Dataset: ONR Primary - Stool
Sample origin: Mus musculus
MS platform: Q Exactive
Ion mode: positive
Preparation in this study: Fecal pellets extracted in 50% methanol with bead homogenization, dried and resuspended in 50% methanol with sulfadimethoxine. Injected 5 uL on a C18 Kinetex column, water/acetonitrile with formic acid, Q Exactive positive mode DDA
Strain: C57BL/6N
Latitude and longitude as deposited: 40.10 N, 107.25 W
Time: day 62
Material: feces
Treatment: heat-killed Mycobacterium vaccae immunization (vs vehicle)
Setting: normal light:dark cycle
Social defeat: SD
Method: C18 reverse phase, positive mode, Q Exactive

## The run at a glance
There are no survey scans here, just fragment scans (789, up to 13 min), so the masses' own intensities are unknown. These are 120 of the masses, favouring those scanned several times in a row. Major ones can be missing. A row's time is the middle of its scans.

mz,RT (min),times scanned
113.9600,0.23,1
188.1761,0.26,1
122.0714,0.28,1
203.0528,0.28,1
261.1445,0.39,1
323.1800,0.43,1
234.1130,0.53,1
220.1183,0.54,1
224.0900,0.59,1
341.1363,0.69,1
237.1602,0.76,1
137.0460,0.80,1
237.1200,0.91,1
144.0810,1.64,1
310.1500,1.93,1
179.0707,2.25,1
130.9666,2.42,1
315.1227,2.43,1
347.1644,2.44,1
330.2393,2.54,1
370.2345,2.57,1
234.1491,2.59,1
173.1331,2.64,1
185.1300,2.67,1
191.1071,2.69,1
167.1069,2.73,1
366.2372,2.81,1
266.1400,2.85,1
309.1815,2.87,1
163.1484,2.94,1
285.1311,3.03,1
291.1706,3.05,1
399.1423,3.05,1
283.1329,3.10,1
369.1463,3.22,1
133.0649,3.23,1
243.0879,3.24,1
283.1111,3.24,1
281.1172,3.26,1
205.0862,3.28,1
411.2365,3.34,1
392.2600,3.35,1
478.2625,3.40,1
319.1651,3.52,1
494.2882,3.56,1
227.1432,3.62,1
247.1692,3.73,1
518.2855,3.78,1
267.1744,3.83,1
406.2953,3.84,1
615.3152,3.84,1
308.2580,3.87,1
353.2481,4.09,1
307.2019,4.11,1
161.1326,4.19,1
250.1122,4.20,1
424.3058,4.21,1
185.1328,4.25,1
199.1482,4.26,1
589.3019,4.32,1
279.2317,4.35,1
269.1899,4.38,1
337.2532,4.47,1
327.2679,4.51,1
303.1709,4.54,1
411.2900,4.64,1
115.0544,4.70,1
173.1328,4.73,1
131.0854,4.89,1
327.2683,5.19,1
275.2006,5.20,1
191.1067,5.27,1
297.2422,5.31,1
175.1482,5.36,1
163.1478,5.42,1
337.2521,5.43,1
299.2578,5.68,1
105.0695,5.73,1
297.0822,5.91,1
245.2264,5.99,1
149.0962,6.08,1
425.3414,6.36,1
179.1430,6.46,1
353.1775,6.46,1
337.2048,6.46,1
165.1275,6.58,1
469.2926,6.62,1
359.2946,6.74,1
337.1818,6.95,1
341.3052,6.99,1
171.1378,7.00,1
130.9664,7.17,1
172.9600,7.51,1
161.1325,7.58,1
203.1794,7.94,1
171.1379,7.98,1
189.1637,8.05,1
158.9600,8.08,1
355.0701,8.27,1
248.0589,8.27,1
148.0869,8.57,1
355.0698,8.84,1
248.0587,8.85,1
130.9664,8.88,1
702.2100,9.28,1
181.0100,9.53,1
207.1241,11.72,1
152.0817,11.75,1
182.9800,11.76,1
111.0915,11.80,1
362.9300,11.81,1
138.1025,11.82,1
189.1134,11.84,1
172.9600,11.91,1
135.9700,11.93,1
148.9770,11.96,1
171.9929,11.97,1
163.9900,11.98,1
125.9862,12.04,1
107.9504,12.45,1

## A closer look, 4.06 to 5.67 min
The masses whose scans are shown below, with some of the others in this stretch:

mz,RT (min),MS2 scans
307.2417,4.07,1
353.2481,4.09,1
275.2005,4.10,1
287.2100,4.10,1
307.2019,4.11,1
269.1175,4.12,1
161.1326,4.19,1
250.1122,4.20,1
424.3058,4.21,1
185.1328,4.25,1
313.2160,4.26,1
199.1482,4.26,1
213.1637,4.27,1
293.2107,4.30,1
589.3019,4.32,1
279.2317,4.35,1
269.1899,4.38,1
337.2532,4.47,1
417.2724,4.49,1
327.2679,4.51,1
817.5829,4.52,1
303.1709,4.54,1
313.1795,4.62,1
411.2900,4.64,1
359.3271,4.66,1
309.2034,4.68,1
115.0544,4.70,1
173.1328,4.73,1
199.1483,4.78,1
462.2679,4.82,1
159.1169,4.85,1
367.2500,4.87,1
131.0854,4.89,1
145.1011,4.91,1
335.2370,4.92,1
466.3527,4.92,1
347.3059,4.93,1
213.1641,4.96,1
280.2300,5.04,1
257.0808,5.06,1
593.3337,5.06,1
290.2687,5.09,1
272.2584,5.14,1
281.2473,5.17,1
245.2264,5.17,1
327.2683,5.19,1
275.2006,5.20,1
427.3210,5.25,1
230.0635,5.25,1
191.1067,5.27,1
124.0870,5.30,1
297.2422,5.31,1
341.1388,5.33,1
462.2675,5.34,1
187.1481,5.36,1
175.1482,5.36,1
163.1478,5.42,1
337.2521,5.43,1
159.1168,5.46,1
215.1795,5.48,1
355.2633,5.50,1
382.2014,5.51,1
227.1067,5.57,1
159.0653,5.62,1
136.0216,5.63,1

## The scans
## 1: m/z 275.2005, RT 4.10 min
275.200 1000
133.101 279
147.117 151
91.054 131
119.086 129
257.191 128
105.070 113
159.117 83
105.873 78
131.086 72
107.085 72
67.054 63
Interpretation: The ion is C18H27O2+. A better scan would help confirm this.
Peaks:
  67.054 = C5H7+
  91.054 = C7H7+ (loss of C11H20O2)
  105.070 = C8H9+ (loss of C10H18O2)
  107.085 = C8H11+ (loss of C10H16O2)
  119.086 = C9H11+ (loss of C9H16O2)
  131.086 = C10H11+ (loss of C8H16O2)
  133.101 = C10H13+ (loss of C8H14O2)
  147.117 = C11H15+ (loss of C7H12O2)
  159.117 = C12H15+ (loss of C6H12O2)
  257.191 = C18H25O+ (loss of H2O)
  275.200 = precursor

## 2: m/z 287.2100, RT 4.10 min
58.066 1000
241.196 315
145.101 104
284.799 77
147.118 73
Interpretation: Low-mass fragments fit 58.066 C3H8N+.

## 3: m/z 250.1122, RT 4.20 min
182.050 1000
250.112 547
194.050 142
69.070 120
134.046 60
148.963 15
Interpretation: [M+H]+ of C11H15N5S; best candidate, uncertain: N-(3-methylbut-2-enyl)-2-methylsulfanyl-7H-purin-6-amine, CSc1nc(NCC=C(C)C)c2[nH]cnc2n1.
Ranked candidates for C11H15N5S [M+H]+:
  N-(3-methylbut-2-enyl)-2-methylsulfanyl-7H-purin-6-amine, CSc1nc(NCC=C(C)C)c2[nH]cnc2n1, p=0.62
  not listed, p=0.38
Peaks:
  69.070 = C5H9+ (loss of C6H7N5S)
  134.046 = C5H4N5+ (loss of C6H12S)
  182.050 = C6H8N5S+ (loss of C5H8)
  194.050 = C7H8N5S+ (loss of C4H8)
  250.112 = precursor

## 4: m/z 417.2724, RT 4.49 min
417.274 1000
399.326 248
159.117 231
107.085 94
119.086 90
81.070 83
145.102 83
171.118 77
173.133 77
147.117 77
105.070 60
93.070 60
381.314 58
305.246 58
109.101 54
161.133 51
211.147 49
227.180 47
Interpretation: Best ion formula, uncertain: C22H38N2NaO4+. Another ion of the same compound would help confirm this.
Peaks:
  81.070 = C6H9+
  93.070 = C7H9+
  105.070 = C8H9+
  107.085 = C8H11+
  109.101 = C8H13+
  119.086 = C9H11+
  145.102 = C11H13+
  147.117 = C11H15+
  159.117 = C12H15+
  161.133 = C12H17+
  171.118 = C13H15+
  173.133 = C13H17+
  227.180 = C17H23+
  305.246 = C18H34NaO2+ (loss of C4H4N2O2)
  417.274 = precursor

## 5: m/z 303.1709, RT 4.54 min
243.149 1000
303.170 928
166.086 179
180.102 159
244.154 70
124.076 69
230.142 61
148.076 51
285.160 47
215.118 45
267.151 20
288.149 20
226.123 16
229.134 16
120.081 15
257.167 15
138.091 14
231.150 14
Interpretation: [M+H]+ of C17H22N2O3; a weak lead is CCC1=C(C)C(=O)NC1=Cc1[nH]c(C)c(CCC(=O)O)c1C or something close to it. Likely class: Tetrapyrroles and derivatives.
Ranked candidates for C17H22N2O3 [M+H]+:
  CCC1=C(C)C(=O)NC1=Cc1[nH]c(C)c(CCC(=O)O)c1C, p=0.29
  CCC1=C(CC)C(=Cc2[nH]cc(CCC(=O)O)c2C)NC1=O, p=0.05
  CCC1=C(C)C(=O)NC1=Cc1cc(C)c(CCCC(=O)O)[nH]1, p=0.04
  not listed, p=0.62
Peaks:
  124.076 = C7H10NO+ (loss of C10H13NO2)
  148.076 = C9H10NO+ (loss of C8H13NO2)
  166.086 = C9H12NO2+ (loss of C8H11NO)
  180.102 = C10H14NO2+ (loss of C7H9NO)
  215.118 = C13H15N2O+ (loss of C4H8O2)
  243.149 = C15H19N2O+ (loss of C2H4O2)
  285.160 = C17H21N2O2+ (loss of H2O)
  303.170 = precursor

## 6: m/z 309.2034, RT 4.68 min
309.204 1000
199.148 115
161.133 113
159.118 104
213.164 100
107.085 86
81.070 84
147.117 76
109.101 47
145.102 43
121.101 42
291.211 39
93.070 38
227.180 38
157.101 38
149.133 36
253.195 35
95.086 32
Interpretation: Best ion formula, uncertain: C16H30NaO4+.
Peaks:
  81.070 = C6H9+
  93.070 = C7H9+
  95.086 = C7H11+
  107.085 = C8H11+
  109.101 = C8H13+
  121.101 = C9H13+
  145.102 = C11H13+
  147.117 = C11H15+
  149.133 = C11H17+
  157.101 = C12H13+
  159.118 = C12H15+
  161.133 = C12H17+
  199.148 = C15H19+
  213.164 = C16H21+
  309.204 = precursor

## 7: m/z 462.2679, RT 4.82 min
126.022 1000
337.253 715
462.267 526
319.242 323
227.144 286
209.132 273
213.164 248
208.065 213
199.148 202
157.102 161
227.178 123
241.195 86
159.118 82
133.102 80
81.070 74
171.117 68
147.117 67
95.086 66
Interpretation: Best ion formula, uncertain: C26H40NO4S+.
Peaks:
  81.070 = C6H9+
  95.086 = C7H11+
  126.022 = C2H8NO3S+
  133.102 = C10H13+
  147.117 = C11H15+
  157.102 = C12H13+
  159.118 = C12H15+
  171.117 = C13H15+
  199.148 = C15H19+
  208.065 = C7H14NO4S+
  209.132 = C16H17+
  213.164 = C16H21+
  227.144 = C16H19O+
  241.195 = C18H25+
  319.242 = C24H31+
  337.253 = C24H33O+ (loss of C2H7NO3S)
  462.267 = precursor

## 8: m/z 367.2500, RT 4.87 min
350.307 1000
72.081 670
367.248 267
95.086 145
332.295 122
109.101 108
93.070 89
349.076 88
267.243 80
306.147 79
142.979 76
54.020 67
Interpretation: Low-mass fragments fit 109.101 C8H13+, 95.086 C7H11+, 93.070 C7H9+, 72.081 C4H10N+.

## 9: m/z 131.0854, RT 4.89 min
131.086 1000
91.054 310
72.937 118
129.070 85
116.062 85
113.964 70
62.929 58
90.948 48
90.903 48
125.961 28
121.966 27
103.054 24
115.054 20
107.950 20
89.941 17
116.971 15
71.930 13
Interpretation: Best ion formula, uncertain: C10H11+.

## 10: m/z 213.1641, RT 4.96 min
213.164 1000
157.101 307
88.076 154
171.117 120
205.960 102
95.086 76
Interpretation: Best ion formula, uncertain: C16H21+.
Peaks:
  95.086 = C7H11+ (loss of C9H10)
  157.101 = C12H13+ (loss of C4H8)
  171.117 = C13H15+ (loss of C3H6)
  213.164 = precursor

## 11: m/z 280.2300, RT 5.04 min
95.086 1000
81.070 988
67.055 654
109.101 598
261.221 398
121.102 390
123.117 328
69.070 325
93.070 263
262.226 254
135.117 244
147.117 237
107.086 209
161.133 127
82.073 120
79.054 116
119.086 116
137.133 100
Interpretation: Low-mass fragments fit 79.054 C6H7+, 69.070 C5H9+, 67.055 C5H7+.

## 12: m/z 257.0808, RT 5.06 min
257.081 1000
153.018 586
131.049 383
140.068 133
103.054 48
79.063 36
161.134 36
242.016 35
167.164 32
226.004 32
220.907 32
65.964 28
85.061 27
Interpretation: Ion C15H13O4+, likely [M+H]+ of C15H12O4; structure open. A better scan would help confirm this.
Ranked candidates for C15H12O4 [M+H]+:
  O=C1CC(=C2C=CCC=C2)Oc2cc(O)cc(O)c21 (in silico), p=0.09
  Pinocembrin chalcone, O=C(C=Cc1ccccc1)c1c(O)cc(O)cc1O, p=0.06
  not listed, p=0.85
Peaks:
  103.054 = C8H7+ (loss of C7H6O4)
  131.049 = C9H7O+ (loss of C6H6O3)
  153.018 = C7H5O4+ (loss of C8H8)
  257.081 = precursor

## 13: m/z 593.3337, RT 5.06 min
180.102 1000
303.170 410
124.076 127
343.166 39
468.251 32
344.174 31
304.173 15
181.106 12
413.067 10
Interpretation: Likely Urobilinogen, CCC1=C(C)C(Cc2[nH]c(Cc3[nH]c(CC4NC(=O)C(C)=C4CC)c(C)c3CCC(=O)O)c(CCC(=O)O)c2C)NC1=O (C33H44N4O6, [M+H]+). Likely class: Tetrapyrroles and derivatives.
Ranked candidates for C33H44N4O6 [M+H]+:
  Urobilinogen, CCC1=C(C)C(Cc2[nH]c(Cc3[nH]c(CC4NC(=O)C(C)=C4CC)c(C)c3CCC(=O)O)c(CCC(=O)O)c2C)NC1=O, p=0.70
  CCC1=C(C)C(Cc2[nH]c(Cc3[nH]c(CC4NC(=O)C(CC)=C4C)c(C)c3CCC(=O)O)c(CCC(=O)O)c2C)NC1=O, p=0.06
  not listed, p=0.24
Peaks:
  124.076 = C7H10NO+
  180.102 = C10H14NO2+
  303.170 = C17H23N2O3+

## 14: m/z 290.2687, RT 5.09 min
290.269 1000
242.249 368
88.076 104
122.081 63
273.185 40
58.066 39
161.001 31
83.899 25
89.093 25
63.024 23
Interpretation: Ion C16H36NO3+, likely [M+H]+ of C16H35NO3; structure open. Likely class: Organonitrogen compounds.
Ranked candidates for C16H35NO3 [M+H]+:
  N,N-bis(2-hydroxyethyl)dodecan-1-amine oxide, CCCCCCCCCCCC[N+]([O-])(CCO)CCO, p=0.46
  not listed, p=0.54
Peaks:
  58.066 = C3H8N+
  63.024 = C5H3+
  88.076 = C4H10NO+
  122.081 = C4H12NO3+ (loss of C12H24)
  242.249 = C15H32NO+ (loss of CH4O2)
  290.269 = precursor

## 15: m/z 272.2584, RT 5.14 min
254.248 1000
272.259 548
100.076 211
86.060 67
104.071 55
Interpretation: Ion C16H34NO2+, likely [M+H]+ of C16H33NO2; structure open.
Ranked candidates for C16H33NO2 [M+H]+:
  CCCCCCCCCCCCN1CCOC(O)C1 (in silico), p=0.11
  not listed, p=0.89
Peaks:
  86.060 = C4H8NO+ (loss of C12H26O)
  100.076 = C5H10NO+ (loss of C11H24O)
  104.071 = C4H10NO2+ (loss of C12H24)
  254.248 = C16H32NO+ (loss of H2O)
  272.259 = precursor

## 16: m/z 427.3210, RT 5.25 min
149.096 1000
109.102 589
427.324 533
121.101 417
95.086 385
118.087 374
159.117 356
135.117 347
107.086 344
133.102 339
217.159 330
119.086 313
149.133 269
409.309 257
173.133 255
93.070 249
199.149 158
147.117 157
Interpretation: Low-mass fragments fit 173.133 C13H17+, 159.117 C12H15+, 149.133 C11H17+, 149.096 C10H13O+, 147.117 C11H15+, 135.117 C10H15+, 133.102 C10H13+, 121.101 C9H13+, 119.086 C9H11+, 118.087 C5H12NO2+, 109.102 C8H13+, 107.086 C8H11+, 95.086 C7H11+, 93.070 C7H9+.

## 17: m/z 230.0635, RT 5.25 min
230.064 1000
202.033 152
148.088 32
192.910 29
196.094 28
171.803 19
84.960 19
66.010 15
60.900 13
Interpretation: Ion C13H12NOS+, likely [M+H]+ of C13H11NOS; structure open. A better scan would help confirm this.
Ranked candidates for C13H11NOS [M+H]+:
  CCN1C(=O)c2cccc3c(S)ccc1c23 (in silico), p=0.11
  not listed, p=0.89
Peaks:
  202.033 = C11H8NOS+ (loss of C2H4)
  230.064 = precursor

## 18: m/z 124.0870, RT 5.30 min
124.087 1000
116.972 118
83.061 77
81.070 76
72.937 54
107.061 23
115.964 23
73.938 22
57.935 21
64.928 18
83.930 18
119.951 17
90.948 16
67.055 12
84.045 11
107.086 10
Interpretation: The ion is C6H10N3+.

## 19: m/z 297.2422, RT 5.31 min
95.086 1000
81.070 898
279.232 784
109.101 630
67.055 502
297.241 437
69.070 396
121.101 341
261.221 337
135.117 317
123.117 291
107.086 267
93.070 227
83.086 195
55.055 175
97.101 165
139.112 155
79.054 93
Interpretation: A weak lead: FA 18:1;O2, C18H34O4, [M+H-H2O]+.
Peaks:
  55.055 = C4H7+
  67.055 = C5H7+
  69.070 = C5H9+
  79.054 = C6H7+
  81.070 = C6H9+
  83.086 = C6H11+
  93.070 = C7H9+
  95.086 = C7H11+
  97.101 = C7H13+
  107.086 = C8H11+ (loss of C10H22O3)
  109.101 = C8H13+ (loss of C10H20O3)
  121.101 = C9H13+ (loss of C9H20O3)
  123.117 = C9H15+ (loss of C9H18O3)
  135.117 = C10H15+ (loss of C8H18O3)
  139.112 = C9H15O+ (loss of C9H18O2)
  261.221 = C18H29O+ (loss of 2 H2O)
  279.232 = C18H31O2+ (loss of H2O)
  297.241 = precursor

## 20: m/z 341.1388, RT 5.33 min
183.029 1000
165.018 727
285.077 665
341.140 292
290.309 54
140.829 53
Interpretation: [M+H]+ of C20H20O5; best candidate, uncertain: 8-Prenylnaringenin, CC(C)=CCc1c(O)cc(O)c2c1OC(c1ccc(O)cc1)CC2=O. Likely class: Flavonoids.
Ranked candidates for C20H20O5 [M+H]+:
  8-Prenylnaringenin, CC(C)=CCc1c(O)cc(O)c2c1OC(c1ccc(O)cc1)CC2=O, p=0.50
  6-Prenylnaringenin, CC(C)=CCc1c(O)cc2c(c1O)C(=O)CC(c1ccc(O)cc1)O2, p=0.21
  not listed, p=0.29
Peaks:
  165.018 = C8H5O4+ (loss of C12H16O)
  183.029 = C8H7O5+ (loss of C12H14)
  285.077 = C16H13O5+ (loss of C4H8)
  341.140 = precursor

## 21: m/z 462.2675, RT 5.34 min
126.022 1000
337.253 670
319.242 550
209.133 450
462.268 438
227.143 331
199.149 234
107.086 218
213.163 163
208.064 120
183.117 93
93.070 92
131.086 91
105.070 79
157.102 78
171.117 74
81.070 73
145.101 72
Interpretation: Best ion formula, uncertain: C26H40NO4S+.
Peaks:
  81.070 = C6H9+
  93.070 = C7H9+
  105.070 = C8H9+
  107.086 = C8H11+
  126.022 = C2H8NO3S+
  131.086 = C10H11+
  145.101 = C11H13+
  157.102 = C12H13+
  171.117 = C13H15+
  183.117 = C14H15+
  199.149 = C15H19+
  208.064 = C7H14NO4S+
  209.133 = C16H17+
  227.143 = C16H19O+
  319.242 = C24H31+
  337.253 = C24H33O+ (loss of C2H7NO3S)
  462.268 = precursor

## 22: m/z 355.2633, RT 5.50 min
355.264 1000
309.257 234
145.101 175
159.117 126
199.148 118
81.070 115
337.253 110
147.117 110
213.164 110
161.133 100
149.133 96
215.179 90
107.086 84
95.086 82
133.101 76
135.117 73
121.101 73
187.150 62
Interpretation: [M+H-2H2O]+ of C24H38O4; best candidate, uncertain: 12-Ketolithocholic acid, CC(CCC(=O)O)C1CCC2C3CCC4CC(O)CCC4(C)C3CC(=O)C12C. Likely class: Steroids and steroid derivatives.
Ranked candidates for C24H38O4 [M+H-2H2O]+:
  12-Ketolithocholic acid, CC(CCC(=O)O)C1CCC2C3CCC4CC(O)CCC4(C)C3CC(=O)C12C, p=0.69
  not listed, p=0.31
Peaks:
  81.070 = C6H9+
  95.086 = C7H11+
  107.086 = C8H11+
  121.101 = C9H13+
  133.101 = C10H13+
  135.117 = C10H15+
  145.101 = C11H13+
  147.117 = C11H15+
  149.133 = C11H17+
  159.117 = C12H15+ (loss of C12H20O2)
  161.133 = C12H17+ (loss of C12H18O2)
  199.148 = C15H19+ (loss of C9H16O2)
  213.164 = C16H21+ (loss of C8H14O2)
  215.179 = C16H23+ (loss of C8H12O2)
  337.253 = C24H33O+ (loss of H2O)
  355.264 = precursor

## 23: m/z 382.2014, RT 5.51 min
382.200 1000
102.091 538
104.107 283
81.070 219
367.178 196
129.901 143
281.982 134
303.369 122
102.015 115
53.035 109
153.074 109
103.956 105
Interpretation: Best ion formula, uncertain: C23H28NO4+. A better scan would help confirm this.
Peaks:
  81.070 = C6H9+
  102.091 = C5H12NO+
  104.107 = C5H14NO+
  367.178 = C22H25NO4+•
  382.200 = precursor

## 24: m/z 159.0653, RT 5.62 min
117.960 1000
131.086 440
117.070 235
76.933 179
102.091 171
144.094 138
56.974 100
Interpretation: Reads as inorganic or metal-containing ion. A better scan would help confirm this.

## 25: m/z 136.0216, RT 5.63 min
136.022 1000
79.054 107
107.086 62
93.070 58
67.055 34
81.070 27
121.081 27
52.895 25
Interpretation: No annotation.

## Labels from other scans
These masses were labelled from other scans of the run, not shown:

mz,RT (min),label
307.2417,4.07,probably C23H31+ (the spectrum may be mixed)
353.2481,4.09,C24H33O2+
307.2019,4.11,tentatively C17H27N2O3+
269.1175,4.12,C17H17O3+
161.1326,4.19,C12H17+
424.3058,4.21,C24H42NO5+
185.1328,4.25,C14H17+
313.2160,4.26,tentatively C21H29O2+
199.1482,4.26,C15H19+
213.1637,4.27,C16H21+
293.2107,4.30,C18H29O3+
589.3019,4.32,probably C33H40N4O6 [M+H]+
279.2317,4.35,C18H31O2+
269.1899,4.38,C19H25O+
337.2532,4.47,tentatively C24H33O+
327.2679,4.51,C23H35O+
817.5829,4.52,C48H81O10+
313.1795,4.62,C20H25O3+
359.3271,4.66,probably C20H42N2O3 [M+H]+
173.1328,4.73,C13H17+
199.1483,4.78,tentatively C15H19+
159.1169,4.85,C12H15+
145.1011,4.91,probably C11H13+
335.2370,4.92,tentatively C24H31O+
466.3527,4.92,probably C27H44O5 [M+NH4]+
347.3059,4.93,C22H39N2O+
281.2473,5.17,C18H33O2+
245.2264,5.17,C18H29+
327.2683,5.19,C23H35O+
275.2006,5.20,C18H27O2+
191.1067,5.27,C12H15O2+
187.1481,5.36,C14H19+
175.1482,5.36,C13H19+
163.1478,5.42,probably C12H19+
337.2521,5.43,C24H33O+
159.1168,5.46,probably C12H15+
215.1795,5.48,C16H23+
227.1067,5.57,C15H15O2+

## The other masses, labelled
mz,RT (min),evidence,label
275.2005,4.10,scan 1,probably C18H27O2+
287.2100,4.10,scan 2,unassigned
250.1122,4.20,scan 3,"tentatively N-(3-methylbut-2-enyl)-2-methylsulfanyl-7H-purin-6-amine, C11H15N5S [M+H]+"
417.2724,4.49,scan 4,tentatively C22H38N2NaO4+
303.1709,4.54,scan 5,"tentatively CCC1=C(C)C(=O)NC1=Cc1[nH]c(C)c(CCC(=O)O)c1C or an isomer, C17H22N2O3 [M+H]+"
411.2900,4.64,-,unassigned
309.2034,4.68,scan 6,tentatively C16H30NaO4+
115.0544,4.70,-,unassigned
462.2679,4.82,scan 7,tentatively C26H40NO4S+
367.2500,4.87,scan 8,unassigned
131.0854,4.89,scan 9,tentatively C10H11+
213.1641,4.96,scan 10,tentatively C16H21+
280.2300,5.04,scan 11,unassigned
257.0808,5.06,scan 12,probably C15H12O4 [M+H]+
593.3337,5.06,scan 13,"likely Urobilinogen, C33H44N4O6 [M+H]+"
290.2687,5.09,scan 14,probably C16H35NO3 [M+H]+
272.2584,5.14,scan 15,probably C16H33NO2 [M+H]+
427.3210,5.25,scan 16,unassigned
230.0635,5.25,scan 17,probably C13H11NOS [M+H]+
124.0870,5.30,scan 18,probably C6H10N3+
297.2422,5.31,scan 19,"tentatively FA 18:1;O2, C18H34O4 [M+H-H2O]+"
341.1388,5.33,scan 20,"tentatively 8-Prenylnaringenin, C20H20O5 [M+H]+"
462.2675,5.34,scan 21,tentatively C26H40NO4S+
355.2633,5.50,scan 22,"tentatively 12-Ketolithocholic acid, C24H38O4 [M+H-2H2O]+"
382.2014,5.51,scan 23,tentatively C23H28NO4+
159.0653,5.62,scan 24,probably an inorganic or metal-containing ion
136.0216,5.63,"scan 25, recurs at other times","unassigned (perhaps background, or a peak's tail)"